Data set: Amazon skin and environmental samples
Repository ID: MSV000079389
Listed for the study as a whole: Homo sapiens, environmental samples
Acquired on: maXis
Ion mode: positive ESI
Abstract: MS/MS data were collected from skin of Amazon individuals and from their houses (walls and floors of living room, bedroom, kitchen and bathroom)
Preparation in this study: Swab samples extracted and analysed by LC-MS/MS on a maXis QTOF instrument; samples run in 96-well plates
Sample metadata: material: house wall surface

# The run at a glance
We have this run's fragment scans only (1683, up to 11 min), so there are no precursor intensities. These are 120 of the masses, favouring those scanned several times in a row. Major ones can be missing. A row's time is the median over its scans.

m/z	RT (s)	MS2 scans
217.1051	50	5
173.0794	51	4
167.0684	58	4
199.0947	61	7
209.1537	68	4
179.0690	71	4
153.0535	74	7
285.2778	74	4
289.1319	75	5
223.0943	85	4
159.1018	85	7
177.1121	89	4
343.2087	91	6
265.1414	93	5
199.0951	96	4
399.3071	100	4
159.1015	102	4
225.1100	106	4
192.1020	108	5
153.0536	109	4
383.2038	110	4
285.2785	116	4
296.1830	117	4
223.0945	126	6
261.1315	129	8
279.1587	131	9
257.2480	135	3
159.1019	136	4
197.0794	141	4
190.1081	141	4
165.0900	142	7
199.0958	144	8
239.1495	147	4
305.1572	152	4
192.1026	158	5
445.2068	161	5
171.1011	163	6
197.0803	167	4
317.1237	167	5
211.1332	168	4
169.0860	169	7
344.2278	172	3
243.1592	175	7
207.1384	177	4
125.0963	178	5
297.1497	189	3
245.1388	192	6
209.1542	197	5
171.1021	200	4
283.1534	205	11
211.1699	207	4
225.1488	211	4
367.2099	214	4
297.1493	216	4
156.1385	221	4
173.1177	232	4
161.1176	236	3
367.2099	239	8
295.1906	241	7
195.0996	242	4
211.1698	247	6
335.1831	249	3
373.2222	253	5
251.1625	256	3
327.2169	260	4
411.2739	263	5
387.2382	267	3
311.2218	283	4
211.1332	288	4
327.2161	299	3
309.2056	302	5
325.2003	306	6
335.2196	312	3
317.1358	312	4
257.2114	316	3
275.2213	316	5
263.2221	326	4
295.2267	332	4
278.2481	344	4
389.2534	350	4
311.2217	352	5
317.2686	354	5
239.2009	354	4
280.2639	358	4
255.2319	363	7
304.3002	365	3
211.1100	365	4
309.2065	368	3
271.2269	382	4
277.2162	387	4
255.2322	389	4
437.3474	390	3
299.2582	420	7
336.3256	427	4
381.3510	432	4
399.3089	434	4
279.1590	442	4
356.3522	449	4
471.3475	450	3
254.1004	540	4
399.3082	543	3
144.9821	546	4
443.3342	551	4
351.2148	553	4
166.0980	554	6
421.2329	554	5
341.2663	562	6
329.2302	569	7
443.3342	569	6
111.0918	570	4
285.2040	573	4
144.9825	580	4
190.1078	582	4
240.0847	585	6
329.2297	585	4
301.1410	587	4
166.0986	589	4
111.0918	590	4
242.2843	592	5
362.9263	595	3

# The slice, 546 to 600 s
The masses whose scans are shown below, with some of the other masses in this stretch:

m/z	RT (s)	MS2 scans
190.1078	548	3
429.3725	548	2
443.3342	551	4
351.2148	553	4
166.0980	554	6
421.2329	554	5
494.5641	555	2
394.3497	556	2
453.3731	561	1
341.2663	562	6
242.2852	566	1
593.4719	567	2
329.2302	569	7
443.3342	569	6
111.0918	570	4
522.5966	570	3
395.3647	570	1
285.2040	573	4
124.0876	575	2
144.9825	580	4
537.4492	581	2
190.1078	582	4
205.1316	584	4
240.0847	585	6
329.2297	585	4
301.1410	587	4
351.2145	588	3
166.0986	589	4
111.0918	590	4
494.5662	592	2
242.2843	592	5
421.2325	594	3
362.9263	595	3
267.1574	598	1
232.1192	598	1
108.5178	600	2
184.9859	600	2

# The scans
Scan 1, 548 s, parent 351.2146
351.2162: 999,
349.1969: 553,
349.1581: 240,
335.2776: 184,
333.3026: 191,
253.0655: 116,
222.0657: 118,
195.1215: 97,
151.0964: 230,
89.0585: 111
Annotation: No formula scored well. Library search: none.

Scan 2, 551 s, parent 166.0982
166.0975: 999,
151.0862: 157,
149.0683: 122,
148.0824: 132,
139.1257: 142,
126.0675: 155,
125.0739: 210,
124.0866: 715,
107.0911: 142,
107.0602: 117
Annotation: Mass differences fit C2H2O to 124.0866. Composition C8H12N3O+; not identified further. A better scan would help confirm this.

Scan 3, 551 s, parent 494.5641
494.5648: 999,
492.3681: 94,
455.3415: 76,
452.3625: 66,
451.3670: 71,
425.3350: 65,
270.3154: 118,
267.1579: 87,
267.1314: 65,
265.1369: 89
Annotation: Tentative composition C34H72N+. A better scan would help confirm this.

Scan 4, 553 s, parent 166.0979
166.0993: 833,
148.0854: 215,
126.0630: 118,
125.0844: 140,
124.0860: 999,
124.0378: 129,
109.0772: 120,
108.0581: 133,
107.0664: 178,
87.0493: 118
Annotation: Mass differences fit C2H2O to 124.0860. Formula candidates: C8H12N3O+ 0.33. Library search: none.

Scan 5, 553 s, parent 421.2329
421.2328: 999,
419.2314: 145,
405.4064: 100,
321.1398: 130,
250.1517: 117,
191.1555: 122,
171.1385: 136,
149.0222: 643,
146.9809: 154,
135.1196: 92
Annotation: Tentative composition C18H39NaO7P+. A better scan would help confirm this.

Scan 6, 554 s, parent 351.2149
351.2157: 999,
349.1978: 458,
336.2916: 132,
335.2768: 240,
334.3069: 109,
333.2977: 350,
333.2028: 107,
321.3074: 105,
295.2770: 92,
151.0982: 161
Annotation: Mass differences fit H2O to 333.2028. Tentative composition C18H32NaO5+. The call may need more than this one scan.

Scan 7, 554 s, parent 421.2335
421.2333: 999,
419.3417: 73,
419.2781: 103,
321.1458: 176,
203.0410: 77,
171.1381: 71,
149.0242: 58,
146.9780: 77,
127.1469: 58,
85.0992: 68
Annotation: Tentative composition C18H39NaO7P+. A better scan would help confirm this.

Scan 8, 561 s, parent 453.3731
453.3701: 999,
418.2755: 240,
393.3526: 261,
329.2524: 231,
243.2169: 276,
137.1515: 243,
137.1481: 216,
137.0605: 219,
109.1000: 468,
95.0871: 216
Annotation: Mass differences fit C2H4O2 to 393.3526. Composition C31H49O2+; not identified further. Some main peaks are unassigned, so the spectrum may be mixed.

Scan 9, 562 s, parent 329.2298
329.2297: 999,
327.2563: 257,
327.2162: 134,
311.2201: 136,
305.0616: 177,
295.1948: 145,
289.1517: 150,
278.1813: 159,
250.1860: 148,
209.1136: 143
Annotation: Mass differences fit H2O to 311.2201. No formula scored well. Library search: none.

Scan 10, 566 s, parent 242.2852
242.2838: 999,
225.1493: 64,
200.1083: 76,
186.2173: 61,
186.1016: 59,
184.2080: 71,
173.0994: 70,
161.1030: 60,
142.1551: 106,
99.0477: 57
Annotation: Tentative composition C16H36N+.

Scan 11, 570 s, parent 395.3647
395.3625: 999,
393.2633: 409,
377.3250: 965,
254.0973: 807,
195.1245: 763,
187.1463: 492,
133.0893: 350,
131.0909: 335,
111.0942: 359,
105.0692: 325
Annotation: Small ions: 105.0692 C8H9+. No formula scored well. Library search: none.

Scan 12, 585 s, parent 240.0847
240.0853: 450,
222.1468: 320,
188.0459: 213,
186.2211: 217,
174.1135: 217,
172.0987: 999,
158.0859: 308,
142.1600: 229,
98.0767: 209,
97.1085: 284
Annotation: No formula scored well. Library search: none.

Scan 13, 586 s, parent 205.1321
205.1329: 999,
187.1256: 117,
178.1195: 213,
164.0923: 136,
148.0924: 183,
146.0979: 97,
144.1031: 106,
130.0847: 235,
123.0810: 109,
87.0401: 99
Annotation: Small ions: 123.0810 C8H11O+. No formula scored well. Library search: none.

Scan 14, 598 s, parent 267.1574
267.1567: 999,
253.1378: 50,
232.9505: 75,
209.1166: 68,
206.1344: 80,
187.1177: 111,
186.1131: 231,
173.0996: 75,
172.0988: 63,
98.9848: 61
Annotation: No formula scored well. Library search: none.

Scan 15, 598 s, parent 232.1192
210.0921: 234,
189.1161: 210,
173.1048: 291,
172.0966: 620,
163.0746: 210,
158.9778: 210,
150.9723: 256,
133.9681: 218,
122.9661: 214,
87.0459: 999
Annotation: Tentative composition C10H18NO5+. A better scan would help confirm this. Some main peaks are unassigned, so the spectrum may be mixed.

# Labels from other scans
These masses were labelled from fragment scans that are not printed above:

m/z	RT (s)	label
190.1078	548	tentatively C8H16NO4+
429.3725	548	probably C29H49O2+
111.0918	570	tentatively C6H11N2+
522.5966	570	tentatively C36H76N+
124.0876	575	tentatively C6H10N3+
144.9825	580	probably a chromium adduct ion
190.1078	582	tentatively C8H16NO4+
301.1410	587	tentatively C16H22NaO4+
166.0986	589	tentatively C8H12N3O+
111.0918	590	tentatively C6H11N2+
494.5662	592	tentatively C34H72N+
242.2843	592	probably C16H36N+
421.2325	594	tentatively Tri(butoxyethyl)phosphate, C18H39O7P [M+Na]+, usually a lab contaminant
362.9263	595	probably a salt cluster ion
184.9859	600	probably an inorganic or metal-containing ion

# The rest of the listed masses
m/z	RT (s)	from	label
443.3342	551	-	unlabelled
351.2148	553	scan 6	tentatively C18H32NaO5+
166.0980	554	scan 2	probably C8H12N3O+
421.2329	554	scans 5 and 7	tentatively C18H39NaO7P+
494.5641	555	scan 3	tentatively C34H72N+
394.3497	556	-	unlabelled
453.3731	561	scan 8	probably C31H49O2+ (the spectrum may be mixed)
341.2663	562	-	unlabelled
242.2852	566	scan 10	tentatively C16H36N+
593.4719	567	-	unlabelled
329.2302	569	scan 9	unlabelled
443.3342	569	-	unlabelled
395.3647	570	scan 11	unlabelled
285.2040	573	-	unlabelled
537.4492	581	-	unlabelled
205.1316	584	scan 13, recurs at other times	unlabelled (perhaps background, or a peak's tail)
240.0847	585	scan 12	unlabelled
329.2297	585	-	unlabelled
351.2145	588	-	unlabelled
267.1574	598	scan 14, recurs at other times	unlabelled (perhaps background, or a peak's tail)
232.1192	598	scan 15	tentatively C10H18NO5+ (the spectrum may be mixed)
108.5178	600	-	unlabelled